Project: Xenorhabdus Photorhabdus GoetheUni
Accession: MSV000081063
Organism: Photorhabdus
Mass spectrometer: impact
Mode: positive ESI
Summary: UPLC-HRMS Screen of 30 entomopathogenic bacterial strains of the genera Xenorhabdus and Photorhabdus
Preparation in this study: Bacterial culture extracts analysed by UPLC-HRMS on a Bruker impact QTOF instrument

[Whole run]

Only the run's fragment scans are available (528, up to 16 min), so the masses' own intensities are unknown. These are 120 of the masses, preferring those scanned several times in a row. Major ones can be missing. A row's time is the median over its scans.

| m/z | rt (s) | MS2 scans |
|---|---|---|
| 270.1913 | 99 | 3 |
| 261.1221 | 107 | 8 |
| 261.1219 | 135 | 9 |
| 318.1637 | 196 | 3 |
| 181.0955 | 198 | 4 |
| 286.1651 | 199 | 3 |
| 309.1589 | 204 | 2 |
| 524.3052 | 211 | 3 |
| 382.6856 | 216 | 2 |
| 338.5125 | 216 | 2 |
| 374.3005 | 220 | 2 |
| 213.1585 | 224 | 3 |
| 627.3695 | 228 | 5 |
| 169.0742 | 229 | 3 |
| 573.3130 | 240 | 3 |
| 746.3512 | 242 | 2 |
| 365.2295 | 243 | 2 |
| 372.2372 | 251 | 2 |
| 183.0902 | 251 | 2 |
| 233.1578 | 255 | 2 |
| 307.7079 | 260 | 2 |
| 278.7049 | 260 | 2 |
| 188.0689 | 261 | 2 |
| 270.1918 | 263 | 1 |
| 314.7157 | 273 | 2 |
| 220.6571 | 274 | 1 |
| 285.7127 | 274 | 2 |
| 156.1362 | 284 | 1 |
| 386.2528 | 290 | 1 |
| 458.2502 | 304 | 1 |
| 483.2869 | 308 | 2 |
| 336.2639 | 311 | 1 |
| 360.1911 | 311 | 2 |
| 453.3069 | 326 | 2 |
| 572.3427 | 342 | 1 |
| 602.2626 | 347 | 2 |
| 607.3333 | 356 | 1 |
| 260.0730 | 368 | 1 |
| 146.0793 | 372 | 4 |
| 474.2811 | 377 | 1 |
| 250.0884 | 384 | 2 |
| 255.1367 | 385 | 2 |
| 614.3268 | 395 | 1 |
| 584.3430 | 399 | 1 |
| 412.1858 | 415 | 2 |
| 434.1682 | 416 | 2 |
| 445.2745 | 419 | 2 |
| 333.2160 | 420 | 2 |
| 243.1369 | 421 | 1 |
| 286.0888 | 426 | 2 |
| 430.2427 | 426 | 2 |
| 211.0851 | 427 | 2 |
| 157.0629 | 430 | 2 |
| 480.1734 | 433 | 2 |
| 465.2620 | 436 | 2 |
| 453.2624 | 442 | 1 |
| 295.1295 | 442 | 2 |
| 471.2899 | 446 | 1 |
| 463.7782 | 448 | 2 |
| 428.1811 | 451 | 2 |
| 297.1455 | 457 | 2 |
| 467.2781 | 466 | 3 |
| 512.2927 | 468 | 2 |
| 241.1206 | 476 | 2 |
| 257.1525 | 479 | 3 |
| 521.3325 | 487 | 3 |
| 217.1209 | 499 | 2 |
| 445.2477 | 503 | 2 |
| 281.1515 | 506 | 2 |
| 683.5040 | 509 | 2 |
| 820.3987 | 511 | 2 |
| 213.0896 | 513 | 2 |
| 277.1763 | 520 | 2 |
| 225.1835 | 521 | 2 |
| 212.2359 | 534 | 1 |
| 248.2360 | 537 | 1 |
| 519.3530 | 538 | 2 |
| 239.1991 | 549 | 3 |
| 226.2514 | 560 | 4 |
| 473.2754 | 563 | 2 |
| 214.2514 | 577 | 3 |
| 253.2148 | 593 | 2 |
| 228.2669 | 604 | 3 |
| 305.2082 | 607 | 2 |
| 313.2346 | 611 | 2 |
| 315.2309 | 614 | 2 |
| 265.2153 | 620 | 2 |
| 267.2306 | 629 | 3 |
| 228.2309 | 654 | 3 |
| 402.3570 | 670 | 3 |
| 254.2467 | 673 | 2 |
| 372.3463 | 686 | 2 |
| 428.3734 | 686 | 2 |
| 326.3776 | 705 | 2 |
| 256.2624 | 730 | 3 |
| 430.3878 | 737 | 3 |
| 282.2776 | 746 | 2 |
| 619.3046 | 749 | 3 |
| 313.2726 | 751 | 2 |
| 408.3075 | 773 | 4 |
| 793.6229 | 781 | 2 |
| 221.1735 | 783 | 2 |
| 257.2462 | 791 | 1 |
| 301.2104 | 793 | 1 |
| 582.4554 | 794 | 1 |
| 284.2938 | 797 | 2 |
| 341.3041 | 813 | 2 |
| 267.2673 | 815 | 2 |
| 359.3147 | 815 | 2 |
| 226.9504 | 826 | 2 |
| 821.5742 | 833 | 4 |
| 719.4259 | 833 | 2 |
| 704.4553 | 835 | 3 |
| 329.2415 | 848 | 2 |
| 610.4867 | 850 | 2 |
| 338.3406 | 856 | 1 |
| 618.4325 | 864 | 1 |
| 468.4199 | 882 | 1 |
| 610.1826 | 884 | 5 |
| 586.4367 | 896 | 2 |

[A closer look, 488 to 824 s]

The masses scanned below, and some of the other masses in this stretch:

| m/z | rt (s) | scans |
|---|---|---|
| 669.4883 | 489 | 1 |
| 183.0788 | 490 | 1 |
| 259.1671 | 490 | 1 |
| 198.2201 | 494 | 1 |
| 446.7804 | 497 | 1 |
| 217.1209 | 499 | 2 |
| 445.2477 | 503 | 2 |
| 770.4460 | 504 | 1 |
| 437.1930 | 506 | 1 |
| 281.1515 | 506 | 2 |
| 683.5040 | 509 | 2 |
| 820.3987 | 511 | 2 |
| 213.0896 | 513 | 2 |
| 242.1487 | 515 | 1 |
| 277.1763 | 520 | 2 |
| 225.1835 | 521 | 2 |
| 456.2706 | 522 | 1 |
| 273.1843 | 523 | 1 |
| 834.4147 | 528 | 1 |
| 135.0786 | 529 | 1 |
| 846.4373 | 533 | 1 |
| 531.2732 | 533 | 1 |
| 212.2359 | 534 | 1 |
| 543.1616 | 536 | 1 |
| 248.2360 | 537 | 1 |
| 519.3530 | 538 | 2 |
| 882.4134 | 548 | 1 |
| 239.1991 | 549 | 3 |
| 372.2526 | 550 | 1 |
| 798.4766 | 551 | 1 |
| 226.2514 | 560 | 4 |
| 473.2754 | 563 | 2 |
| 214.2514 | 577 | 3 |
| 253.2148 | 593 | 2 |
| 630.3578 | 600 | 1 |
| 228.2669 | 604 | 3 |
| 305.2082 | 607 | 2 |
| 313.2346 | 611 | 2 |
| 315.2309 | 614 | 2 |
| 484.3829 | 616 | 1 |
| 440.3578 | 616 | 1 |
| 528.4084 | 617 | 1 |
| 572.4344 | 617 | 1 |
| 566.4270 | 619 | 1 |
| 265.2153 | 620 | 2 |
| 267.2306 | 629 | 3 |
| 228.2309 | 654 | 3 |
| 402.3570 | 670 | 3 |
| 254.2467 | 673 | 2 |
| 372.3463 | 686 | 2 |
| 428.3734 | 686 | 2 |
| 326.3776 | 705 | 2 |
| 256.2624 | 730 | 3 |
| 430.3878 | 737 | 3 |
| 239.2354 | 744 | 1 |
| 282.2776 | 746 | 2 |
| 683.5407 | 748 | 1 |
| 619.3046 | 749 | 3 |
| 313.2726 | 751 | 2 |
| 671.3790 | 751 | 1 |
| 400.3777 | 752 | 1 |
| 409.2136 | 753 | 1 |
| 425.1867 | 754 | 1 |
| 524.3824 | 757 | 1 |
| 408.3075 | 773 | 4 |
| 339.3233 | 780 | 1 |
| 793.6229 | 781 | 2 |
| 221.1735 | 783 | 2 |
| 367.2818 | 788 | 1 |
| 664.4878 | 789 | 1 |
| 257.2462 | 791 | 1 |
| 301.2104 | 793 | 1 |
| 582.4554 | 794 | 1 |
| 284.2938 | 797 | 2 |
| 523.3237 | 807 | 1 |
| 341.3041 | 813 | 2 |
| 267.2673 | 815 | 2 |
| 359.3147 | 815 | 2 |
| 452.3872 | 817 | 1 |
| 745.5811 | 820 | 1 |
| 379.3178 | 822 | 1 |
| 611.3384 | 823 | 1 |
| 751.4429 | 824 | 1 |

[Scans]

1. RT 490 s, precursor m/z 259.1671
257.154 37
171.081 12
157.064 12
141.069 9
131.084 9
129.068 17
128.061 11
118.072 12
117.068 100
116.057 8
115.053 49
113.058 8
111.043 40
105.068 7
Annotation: [M+H]+ of C12H22N2O4; a weak lead is Gln-C7:0, CCCCCCC(=O)NC(CCC(N)=O)C(=O)O or something close to it. This spectrum alone may not be enough to confirm it.
Annotated peaks:
  m/z 105.068 C8H9+
  m/z 111.043 C6H7O2+
  m/z 113.058 C6H9O2+
  m/z 115.053 C9H7+
  m/z 117.068 C9H9+
  m/z 129.068 C10H9+
  m/z 131.084 C10H11+
  m/z 141.069 C11H9+
Structure candidates for C12H22N2O4 [M+H]+, most likely first:
  Gln-C7:0, CCCCCCC(=O)NC(CCC(N)=O)C(=O)O, p=12%
  4-methylhexanoylglutamine, CCC(C)CCC(=O)NC(CCC(N)=O)C(=O)O, p=9%
  CC(C)CCCC(=O)NC(CCC(N)=O)C(=O)O (in silico), p=3%
  something else, p=76%

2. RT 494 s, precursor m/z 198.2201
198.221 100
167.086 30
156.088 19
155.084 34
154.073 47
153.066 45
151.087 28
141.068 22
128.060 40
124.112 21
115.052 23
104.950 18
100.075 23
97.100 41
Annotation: Composition C13H28N+; not identified further. This scan alone may not settle the call. Some main peaks are unassigned, so the spectrum may be mixed.

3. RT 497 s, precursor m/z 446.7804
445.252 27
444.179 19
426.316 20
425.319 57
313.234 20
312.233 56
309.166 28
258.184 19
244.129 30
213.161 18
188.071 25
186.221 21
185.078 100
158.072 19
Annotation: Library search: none. Formula: undetermined.

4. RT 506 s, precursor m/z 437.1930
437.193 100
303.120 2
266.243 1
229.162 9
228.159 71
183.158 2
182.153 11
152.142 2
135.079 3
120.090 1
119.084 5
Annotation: Tentative composition C24H30NaO6+. Another ion of the same compound would help confirm this.

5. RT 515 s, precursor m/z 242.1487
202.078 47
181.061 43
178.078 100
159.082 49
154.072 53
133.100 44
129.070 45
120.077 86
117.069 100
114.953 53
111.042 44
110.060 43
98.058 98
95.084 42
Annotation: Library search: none. Formula: undetermined. Low-mass fragments fit 133.100 C10H13+.

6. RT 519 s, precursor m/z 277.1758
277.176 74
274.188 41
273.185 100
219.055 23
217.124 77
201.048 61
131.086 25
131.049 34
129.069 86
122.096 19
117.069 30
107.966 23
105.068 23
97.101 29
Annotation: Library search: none. Formula: undetermined. Low-mass fragments fit 122.096 C8H12N+, 97.101 C7H13+.

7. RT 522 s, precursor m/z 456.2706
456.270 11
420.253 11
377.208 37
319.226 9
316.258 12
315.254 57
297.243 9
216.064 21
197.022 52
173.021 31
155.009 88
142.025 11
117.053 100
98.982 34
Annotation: A weak lead: LPE 15:0;O, C20H42NO8P, [M+H]+.
Annotated peaks:
  m/z 98.982 H4O4P+
  m/z 117.053 C5H9O3+
  m/z 142.025 C2H9NO4P+
  m/z 155.009 C3H8O5P+
  m/z 377.208 C18H34O6P+
  m/z 456.270 C20H43NO8P+ precursor

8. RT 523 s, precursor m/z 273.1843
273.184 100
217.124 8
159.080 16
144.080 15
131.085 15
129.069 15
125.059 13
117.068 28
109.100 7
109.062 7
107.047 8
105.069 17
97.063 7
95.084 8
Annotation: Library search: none. Formula: undetermined.

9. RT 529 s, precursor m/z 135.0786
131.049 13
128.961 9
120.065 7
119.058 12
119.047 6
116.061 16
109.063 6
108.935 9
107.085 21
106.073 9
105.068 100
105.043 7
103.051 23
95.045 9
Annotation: Tentative composition C9H11O+. This scan alone may not settle the call.
Annotated peaks:
  m/z 103.051 C8H7+ loss of CH4O
  m/z 105.068 C8H9+ loss of CH2O
  m/z 107.085 C8H11+ loss of CO
  m/z 109.063 C7H9O+ loss of C2H2
  m/z 119.047 C8H7O+ loss of CH4

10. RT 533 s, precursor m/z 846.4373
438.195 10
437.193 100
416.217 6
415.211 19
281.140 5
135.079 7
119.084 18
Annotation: Tentative composition C48H64NO12+. Another ion of the same compound would help confirm this.
Annotated peaks:
  m/z 119.084 C9H11+
  m/z 135.079 C9H11O+

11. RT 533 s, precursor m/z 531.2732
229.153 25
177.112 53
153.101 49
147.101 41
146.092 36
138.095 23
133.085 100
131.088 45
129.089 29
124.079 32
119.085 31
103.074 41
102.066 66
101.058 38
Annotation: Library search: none. Formula: undetermined. Low-mass fragments fit 119.085 C9H11+.

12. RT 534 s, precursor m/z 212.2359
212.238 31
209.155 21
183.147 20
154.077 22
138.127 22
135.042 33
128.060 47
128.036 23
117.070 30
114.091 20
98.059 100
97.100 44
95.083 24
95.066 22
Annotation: Tentative composition C14H30N+. This scan alone may not settle the call. Some main peaks are unassigned, so the spectrum may be mixed.

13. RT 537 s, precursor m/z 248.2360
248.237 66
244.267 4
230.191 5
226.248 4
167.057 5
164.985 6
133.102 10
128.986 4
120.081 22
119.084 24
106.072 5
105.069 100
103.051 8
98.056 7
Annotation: Tentative composition C17H30N+. Likely class: Benzene and substituted derivatives.
Annotated peaks:
  m/z 105.069 C8H9+
  m/z 119.084 C9H11+
  m/z 120.081 C8H10N+
  m/z 248.237 C17H30N+ precursor

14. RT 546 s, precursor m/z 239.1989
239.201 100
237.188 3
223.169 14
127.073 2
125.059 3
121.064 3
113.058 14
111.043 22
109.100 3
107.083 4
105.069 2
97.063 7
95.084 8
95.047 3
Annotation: C15H27O2+; most likely C15H26O2 as [M+H]+. No structure assigned. This scan alone may not settle the call.
Annotated peaks:
  m/z 95.047 C6H7O+
  m/z 95.084 C7H11+
  m/z 97.063 C6H9O+
  m/z 105.069 C8H9+
  m/z 107.083 C8H11+
  m/z 109.100 C8H13+
  m/z 111.043 C6H7O2+
  m/z 113.058 C6H9O2+
  m/z 121.064 C8H9O+
  m/z 125.059 C7H9O2+
  m/z 127.073 C7H11O2+
  m/z 223.169 C14H23O2+ loss of CH4
  m/z 239.201 C15H27O2+ precursor

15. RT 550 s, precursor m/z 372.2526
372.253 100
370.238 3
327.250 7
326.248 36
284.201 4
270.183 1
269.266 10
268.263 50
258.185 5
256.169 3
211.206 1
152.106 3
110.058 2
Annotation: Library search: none. Candidate ion formulas, none certain: C23H34NO3+, score 0.87. If right, neutral C23H33NO3, [M+H]+. If C23H34NO3+: assigned ions: 326.248 C22H32NO+, 284.201 C19H26NO+, 258.185 C17H24NO+, 256.169 C17H22NO+, 152.106 C9H14NO+. Neutral losses: CH2O2 to 326.248.

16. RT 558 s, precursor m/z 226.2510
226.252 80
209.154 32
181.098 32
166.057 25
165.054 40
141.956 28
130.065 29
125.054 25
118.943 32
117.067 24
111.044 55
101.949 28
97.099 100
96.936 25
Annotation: Tentative composition C15H32N+. This scan alone may not settle the call. Some main peaks are unassigned, so the spectrum may be mixed.

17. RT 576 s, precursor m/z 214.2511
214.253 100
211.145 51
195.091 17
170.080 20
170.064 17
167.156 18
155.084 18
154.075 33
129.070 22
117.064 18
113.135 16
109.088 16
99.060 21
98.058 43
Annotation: Tentative composition C14H32N+. This scan alone may not settle the call. Some main peaks are unassigned, so the spectrum may be mixed.

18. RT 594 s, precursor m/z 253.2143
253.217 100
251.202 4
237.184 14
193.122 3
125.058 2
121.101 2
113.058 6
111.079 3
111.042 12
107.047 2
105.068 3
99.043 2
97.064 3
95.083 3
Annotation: C16H29O2+; most likely C16H28O2 as [M+H]+. No structure assigned.
Annotated peaks:
  m/z 95.083 C7H11+
  m/z 97.064 C6H9O+
  m/z 99.043 C5H7O2+
  m/z 105.068 C8H9+
  m/z 107.047 C7H7O+
  m/z 111.042 C6H7O2+
  m/z 111.079 C7H11O+
  m/z 113.058 C6H9O2+
  m/z 121.101 C9H13+
  m/z 125.058 C7H9O2+
  m/z 237.184 C15H25O2+ loss of CH4
  m/z 253.217 C16H29O2+ precursor

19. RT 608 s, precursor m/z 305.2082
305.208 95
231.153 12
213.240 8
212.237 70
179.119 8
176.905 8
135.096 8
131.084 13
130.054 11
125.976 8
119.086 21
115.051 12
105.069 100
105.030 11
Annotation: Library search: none. Formula: undetermined.

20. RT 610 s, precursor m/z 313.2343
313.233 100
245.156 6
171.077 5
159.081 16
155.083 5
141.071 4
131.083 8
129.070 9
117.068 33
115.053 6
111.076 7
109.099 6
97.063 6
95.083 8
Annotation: Tentative composition C18H33O4+. This spectrum alone may not be enough to confirm it.
Annotated peaks:
  m/z 95.083 C7H11+
  m/z 97.063 C6H9O+
  m/z 109.099 C8H13+
  m/z 115.053 C9H7+
  m/z 117.068 C9H9+
  m/z 129.070 C10H9+
  m/z 131.083 C10H11+
  m/z 155.083 C12H11+
  m/z 313.233 C18H33O4+ precursor
Structure candidates for C18H32O4 [M+H]+, most likely first:
  CCCCCC(=O)CCCC(=O)CCCCCCCC(=O)O (in silico), p=9%
  something else, p=91%

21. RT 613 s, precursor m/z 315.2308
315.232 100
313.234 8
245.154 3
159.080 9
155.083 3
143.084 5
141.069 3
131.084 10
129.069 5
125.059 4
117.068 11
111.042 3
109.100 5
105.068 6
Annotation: C21H31O2+; most likely C21H30O2 as [M+H]+. No structure assigned.
Annotated peaks:
  m/z 105.068 C8H9+
  m/z 109.100 C8H13+
  m/z 111.042 C6H7O2+
  m/z 117.068 C9H9+
  m/z 125.059 C7H9O2+
  m/z 129.069 C10H9+
  m/z 131.084 C10H11+
  m/z 141.069 C11H9+
  m/z 143.084 C11H11+
  m/z 155.083 C12H11+
  m/z 159.080 C11H11O+
  m/z 315.232 C21H31O2+ precursor

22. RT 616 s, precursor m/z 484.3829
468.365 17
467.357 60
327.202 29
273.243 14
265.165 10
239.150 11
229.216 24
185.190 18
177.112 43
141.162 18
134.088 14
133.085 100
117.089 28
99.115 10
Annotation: [M+NH4]+ of C24H50O8; a weak lead is CCCCCCCCCCOCCOCCOCCOCCOCCOCCOCCO or something close to it.
Annotated peaks:
  m/z 99.115 C7H15+
  m/z 117.089 C6H13O2+
  m/z 133.085 C6H13O3+
  m/z 141.162 C10H21+
  m/z 177.112 C8H17O4+
  m/z 229.216 C14H29O2+
  m/z 467.357 C24H51O8+ loss of NH3

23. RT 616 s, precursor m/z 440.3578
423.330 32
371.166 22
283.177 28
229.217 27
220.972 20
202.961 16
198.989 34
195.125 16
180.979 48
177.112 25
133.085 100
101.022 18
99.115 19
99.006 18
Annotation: Tentative composition C22H50NO7+.
Annotated peaks:
  m/z 99.006 C4H3O3+
  m/z 99.115 C7H15+
  m/z 101.022 C4H5O3+
  m/z 133.085 C6H13O3+
  m/z 177.112 C8H17O4+
  m/z 423.330 C22H47O7+ loss of NH3
Structure candidates for C22H46O7 [M+NH4]+, most likely first:
  CCCCCCCCCCOCCOCCOCCOCCOCCOCCO, p=41%
  CCCCCCCCCCC(O)COCCOCCOCCOCCOCCO, p=5%
  something else, p=54%

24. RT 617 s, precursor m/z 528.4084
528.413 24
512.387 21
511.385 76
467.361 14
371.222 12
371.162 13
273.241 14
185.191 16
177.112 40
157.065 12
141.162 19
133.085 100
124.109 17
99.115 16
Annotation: [M+NH4]+ of C26H54O9; a weak lead is CCCCCCCCCCOCCOCCOCCOCCOCCOCCOCCOCCO or something close to it.
Annotated peaks:
  m/z 99.115 C7H15+
  m/z 133.085 C6H13O3+
  m/z 141.162 C10H21+
  m/z 177.112 C8H17O4+
  m/z 273.241 C16H33O3+
  m/z 371.222 C16H35O9+
  m/z 511.385 C26H55O9+ loss of NH3

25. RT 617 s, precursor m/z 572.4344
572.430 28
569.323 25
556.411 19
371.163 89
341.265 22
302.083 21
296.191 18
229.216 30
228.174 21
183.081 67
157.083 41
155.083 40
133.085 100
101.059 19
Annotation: Tentative composition C28H62NO10+. This scan alone may not settle the call.

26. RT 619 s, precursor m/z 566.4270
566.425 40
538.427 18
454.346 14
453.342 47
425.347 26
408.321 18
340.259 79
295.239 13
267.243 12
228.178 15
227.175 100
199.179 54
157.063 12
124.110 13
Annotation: C30H56N5O5+; most likely C30H55N5O5 as [M+H]+. No structure assigned.
Annotated peaks:
  m/z 124.110 C8H14N+
  m/z 157.063 C11H9O+
  m/z 199.179 C11H23N2O+
  m/z 227.175 C12H23N2O2+
  m/z 267.243 C16H31N2O+
  m/z 295.239 C22H31+
  m/z 340.259 C18H34N3O3+
  m/z 538.427 C29H56N5O4+ loss of CO
  m/z 566.425 C30H56N5O5+ precursor
Structure candidates for C30H55N5O5 [M+H]+, most likely first:
  CC(C)CC1NC(=O)C(CC(C)C)NC(=O)C(CC(C)C)NC(=O)C(CC(C)C)NC(=O)C(CC(C)C)NC1=O, p=19%
  Viscumamide, CCC(C)C1NC(=O)C(CC(C)C)NC(=O)C(C(C)CC)NC(=O)C(CC(C)C)NC(=O)C(CC(C)C)NC1=O, p=13%
  Clavatustide C, CCC(C)C1NC(=O)C(CC(C)C)NC(=O)C(CC(C)C)NC(=O)C(CC(C)C)NC(=O)C(C(C)CC)NC1=O, p=7%
  Cyclo-(L-Ile-Leu-Leu-Leu-Leu), CCC(C)C1NC(=O)C(CC(C)C)NC(=O)C(CC(C)C)NC(=O)C(CC(C)C)NC(=O)C(CC(C)C)NC1=O, p=7%
  something else, p=54%

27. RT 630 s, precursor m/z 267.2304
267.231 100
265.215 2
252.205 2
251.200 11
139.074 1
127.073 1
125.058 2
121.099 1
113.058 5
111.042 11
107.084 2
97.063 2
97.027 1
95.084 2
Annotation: C17H31O2+; most likely C17H30O2 as [M+H]+. No structure assigned. This scan alone may not settle the call.
Annotated peaks:
  m/z 95.084 C7H11+
  m/z 97.027 C5H5O2+
  m/z 97.063 C6H9O+
  m/z 107.084 C8H11+
  m/z 111.042 C6H7O2+
  m/z 113.058 C6H9O2+
  m/z 121.099 C9H13+
  m/z 125.058 C7H9O2+
  m/z 127.073 C7H11O2+
  m/z 139.074 C8H11O2+
  m/z 251.200 C16H27O2+ loss of CH4
  m/z 267.231 C17H31O2+ precursor

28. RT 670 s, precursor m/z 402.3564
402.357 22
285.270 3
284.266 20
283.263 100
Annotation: Likely 2-hexadecanoyloxyethyl-bis(2-hydroxyethyl)-methylazanium, CCCCCCCCCCCCCCCC(=O)OCC[N+](C)(CCO)CCO or a close isomer (C23H48NO4, [M]+).
Annotated peaks:
  m/z 283.263 C18H35O2+
  m/z 402.357 C23H48NO4+ precursor

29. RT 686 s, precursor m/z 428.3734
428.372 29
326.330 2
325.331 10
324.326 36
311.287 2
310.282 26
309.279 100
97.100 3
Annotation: C25H50NO4+; most likely C25H50NO4 as [M]+. No structure assigned. This scan alone may not settle the call.
Annotated peaks:
  m/z 309.279 C20H37O2+
  m/z 324.326 C21H42NO+
  m/z 428.372 C25H50NO4+ precursor
Structure candidates for C25H50NO4 [M]+, most likely first:
  CCCCCCCCC=CCCCCCCCC(=O)OCC[N+](C)(CCO)CCO, p=47%
  something else, p=53%

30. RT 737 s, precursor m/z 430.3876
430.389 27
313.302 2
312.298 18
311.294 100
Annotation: [M]+ of C25H52NO4; a weak lead is bis(2-hydroxyethyl)-methyl-(2-octadecanoyloxyethyl)azanium, CCCCCCCCCCCCCCCCCC(=O)OCC[N+](C)(CCO)CCO or something close to it.
Annotated peaks:
  m/z 311.294 C20H39O2+
  m/z 430.389 C25H52NO4+ precursor

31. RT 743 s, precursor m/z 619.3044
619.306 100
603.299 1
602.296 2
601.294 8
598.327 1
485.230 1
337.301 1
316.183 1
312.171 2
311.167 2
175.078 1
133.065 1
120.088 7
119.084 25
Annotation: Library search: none. Formula: undetermined. Neutral losses: H2O to 601.294.

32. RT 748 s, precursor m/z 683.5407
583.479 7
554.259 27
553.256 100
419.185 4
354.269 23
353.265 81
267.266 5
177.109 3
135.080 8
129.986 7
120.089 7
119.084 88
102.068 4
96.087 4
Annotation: Composition C38H76NaO8+; not identified further. This scan alone may not settle the call.
Annotated peaks:
  m/z 119.084 C9H11+
  m/z 135.080 C9H11O+
  m/z 267.266 C18H35O+
  m/z 583.479 C33H68NaO6+

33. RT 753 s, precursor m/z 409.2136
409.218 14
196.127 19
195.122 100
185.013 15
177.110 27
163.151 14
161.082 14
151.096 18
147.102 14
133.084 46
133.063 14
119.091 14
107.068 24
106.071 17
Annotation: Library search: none. Candidate ion formulas, none certain: C21H33N2O4S+, score 0.12. Low-mass fragments fit 107.068 C4H11O3+.

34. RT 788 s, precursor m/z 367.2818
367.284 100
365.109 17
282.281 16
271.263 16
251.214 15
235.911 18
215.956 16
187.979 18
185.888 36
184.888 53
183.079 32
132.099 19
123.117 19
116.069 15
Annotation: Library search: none. Formula: undetermined. Low-mass fragments fit 123.117 C9H15+, 116.069 C5H10NO2+.

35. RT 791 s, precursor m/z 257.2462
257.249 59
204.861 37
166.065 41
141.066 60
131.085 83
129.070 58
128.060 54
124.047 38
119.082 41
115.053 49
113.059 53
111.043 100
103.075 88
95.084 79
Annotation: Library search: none. Formula: undetermined.

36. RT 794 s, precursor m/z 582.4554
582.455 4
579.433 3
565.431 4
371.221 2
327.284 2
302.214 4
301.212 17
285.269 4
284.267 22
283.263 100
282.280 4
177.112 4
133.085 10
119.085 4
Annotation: Likely CCCCCCCCCCCCCCCC(=O)OCCOCCOCCOCCOCCOCCOCCO or a close isomer (C30H60O9, [M+NH4]+). Likely class: Fatty Acyls.
Annotated peaks:
  m/z 119.085 C9H11+
  m/z 133.085 C6H13O3+
  m/z 283.263 C18H35O2+
  m/z 301.212 C20H29O2+

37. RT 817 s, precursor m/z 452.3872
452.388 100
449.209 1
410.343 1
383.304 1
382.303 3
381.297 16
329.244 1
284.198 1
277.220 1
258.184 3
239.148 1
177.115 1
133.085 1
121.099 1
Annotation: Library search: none. Candidate ion formulas, none certain: C31H50NO+, score 0.54. If right, neutral C31H49NO, [M+H]+. If C31H50NO+: assigned ions: 382.303 C26H40NO+, 284.198 C19H26NO+, 258.184 C17H24NO+, 121.099 C9H13+.

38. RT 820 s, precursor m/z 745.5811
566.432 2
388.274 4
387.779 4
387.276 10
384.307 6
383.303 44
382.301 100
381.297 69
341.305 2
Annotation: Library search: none. Candidate ion formulas, none certain: C41H82N2O7P+, score 0.15.

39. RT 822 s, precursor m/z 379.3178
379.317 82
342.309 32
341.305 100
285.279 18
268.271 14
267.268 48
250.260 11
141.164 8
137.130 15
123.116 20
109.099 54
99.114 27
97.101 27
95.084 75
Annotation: Tentative composition C24H43O3+.
Annotated peaks:
  m/z 95.084 C7H11+
  m/z 97.101 C7H13+
  m/z 99.114 C7H15+
  m/z 109.099 C8H13+
  m/z 123.116 C9H15+
  m/z 137.130 C10H17+
  m/z 141.164 C10H21+
  m/z 267.268 C18H35O+
  m/z 341.305 C21H41O3+ loss of C3H2
  m/z 379.317 C24H43O3+ precursor

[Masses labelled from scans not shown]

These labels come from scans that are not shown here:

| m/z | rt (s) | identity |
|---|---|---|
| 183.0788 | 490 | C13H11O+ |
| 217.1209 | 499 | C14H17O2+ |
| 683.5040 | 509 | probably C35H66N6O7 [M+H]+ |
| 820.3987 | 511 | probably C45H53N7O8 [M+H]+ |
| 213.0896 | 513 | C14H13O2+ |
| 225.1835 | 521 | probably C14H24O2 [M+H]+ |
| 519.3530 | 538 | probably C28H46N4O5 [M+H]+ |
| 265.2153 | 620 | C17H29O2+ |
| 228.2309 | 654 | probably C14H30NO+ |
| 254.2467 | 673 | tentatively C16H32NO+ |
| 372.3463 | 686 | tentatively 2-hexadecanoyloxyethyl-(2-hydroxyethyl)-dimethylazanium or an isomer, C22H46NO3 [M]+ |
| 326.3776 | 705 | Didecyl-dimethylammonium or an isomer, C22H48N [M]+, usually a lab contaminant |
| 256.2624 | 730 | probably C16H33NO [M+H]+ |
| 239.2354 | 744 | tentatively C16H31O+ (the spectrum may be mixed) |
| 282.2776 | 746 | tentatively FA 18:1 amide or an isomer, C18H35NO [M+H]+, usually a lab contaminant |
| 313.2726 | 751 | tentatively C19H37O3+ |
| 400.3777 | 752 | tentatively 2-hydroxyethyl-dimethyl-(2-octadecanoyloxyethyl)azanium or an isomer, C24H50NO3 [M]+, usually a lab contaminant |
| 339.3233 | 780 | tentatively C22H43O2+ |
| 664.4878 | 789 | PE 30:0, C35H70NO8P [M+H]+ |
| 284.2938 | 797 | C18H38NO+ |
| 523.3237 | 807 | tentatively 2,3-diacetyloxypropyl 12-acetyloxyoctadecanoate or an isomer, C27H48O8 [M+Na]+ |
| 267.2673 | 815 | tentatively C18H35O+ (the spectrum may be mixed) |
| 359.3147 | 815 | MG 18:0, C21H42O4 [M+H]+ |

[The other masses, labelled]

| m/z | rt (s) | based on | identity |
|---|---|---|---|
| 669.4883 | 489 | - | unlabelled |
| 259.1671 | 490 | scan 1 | tentatively Gln-C7:0 or an isomer, C12H22N2O4 [M+H]+ |
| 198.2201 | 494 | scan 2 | probably C13H28N+ (the spectrum may be mixed) |
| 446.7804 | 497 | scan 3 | unlabelled |
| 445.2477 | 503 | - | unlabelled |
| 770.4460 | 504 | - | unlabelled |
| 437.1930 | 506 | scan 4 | tentatively C24H30NaO6+ |
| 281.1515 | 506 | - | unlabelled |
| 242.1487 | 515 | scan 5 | unlabelled |
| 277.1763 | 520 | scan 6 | unlabelled |
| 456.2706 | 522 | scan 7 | tentatively LPE 15:0;O, C20H42NO8P [M+H]+ |
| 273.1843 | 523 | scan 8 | unlabelled |
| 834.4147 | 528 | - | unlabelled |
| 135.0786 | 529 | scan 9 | tentatively C9H11O+ |
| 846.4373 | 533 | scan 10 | tentatively C48H64NO12+ |
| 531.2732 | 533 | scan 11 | unlabelled |
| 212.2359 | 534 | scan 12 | tentatively C14H30N+ (the spectrum may be mixed) |
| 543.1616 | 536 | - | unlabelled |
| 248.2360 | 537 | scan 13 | tentatively C17H30N+ |
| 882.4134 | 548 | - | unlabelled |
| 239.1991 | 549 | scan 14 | probably C15H26O2 [M+H]+ |
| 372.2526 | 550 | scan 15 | unlabelled |
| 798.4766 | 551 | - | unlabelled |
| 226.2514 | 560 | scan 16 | tentatively C15H32N+ (the spectrum may be mixed) |
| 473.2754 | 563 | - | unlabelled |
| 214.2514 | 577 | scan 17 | tentatively C14H32N+ (the spectrum may be mixed) |
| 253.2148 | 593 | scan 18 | probably C16H28O2 [M+H]+ |
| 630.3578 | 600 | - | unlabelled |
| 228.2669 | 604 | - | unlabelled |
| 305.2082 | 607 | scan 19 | unlabelled |
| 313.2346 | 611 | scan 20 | tentatively C18H33O4+ |
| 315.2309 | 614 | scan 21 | probably C21H30O2 [M+H]+ |
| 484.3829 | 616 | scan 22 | tentatively CCCCCCCCCCOCCOCCOCCOCCOCCOCCOCCO or an isomer, C24H50O8 [M+NH4]+, usually a lab contaminant |
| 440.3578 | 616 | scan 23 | tentatively C22H50NO7+ |
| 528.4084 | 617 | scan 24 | tentatively CCCCCCCCCCOCCOCCOCCOCCOCCOCCOCCOCCO or an isomer, C26H54O9 [M+NH4]+, usually a lab contaminant |
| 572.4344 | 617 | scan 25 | tentatively C28H62NO10+ |
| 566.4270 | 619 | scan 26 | probably C30H55N5O5 [M+H]+ |
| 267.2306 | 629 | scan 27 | probably C17H30O2 [M+H]+ |
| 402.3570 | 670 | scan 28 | likely 2-hexadecanoyloxyethyl-bis(2-hydroxyethyl)-methylazanium or an isomer, C23H48NO4 [M]+, usually a lab contaminant |
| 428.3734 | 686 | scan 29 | probably C25H50NO4 [M]+ |
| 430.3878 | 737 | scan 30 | tentatively bis(2-hydroxyethyl)-methyl-(2-octadecanoyloxyethyl)azanium or an isomer, C25H52NO4 [M]+, usually a lab contaminant |
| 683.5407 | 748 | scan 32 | probably C38H76NaO8+ |
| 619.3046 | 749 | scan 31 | unlabelled |
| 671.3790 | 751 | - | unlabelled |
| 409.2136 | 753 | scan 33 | unlabelled |
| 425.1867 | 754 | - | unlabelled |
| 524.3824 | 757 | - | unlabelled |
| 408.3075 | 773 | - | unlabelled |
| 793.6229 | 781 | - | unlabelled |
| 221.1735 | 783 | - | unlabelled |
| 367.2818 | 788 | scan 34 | unlabelled |
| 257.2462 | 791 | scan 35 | unlabelled |
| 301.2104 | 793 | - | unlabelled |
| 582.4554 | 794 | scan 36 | likely CCCCCCCCCCCCCCCC(=O)OCCOCCOCCOCCOCCOCCOCCO or an isomer, C30H60O9 [M+NH4]+, usually a lab contaminant |
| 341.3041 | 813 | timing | probably [M+H-H2O]+ of the molecule that gives 359.3147 (MG 18:0) |
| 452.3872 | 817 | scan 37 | unlabelled |
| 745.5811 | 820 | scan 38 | unlabelled |
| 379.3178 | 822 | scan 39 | tentatively C24H43O3+ |
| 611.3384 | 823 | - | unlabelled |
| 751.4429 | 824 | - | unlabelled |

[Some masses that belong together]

- At 815 s, 2 masses probably come from one molecule, MG 18:0 (C21H42O4): 359.3147 [M+H]+ and 341.3041 [M+H-H2O]+.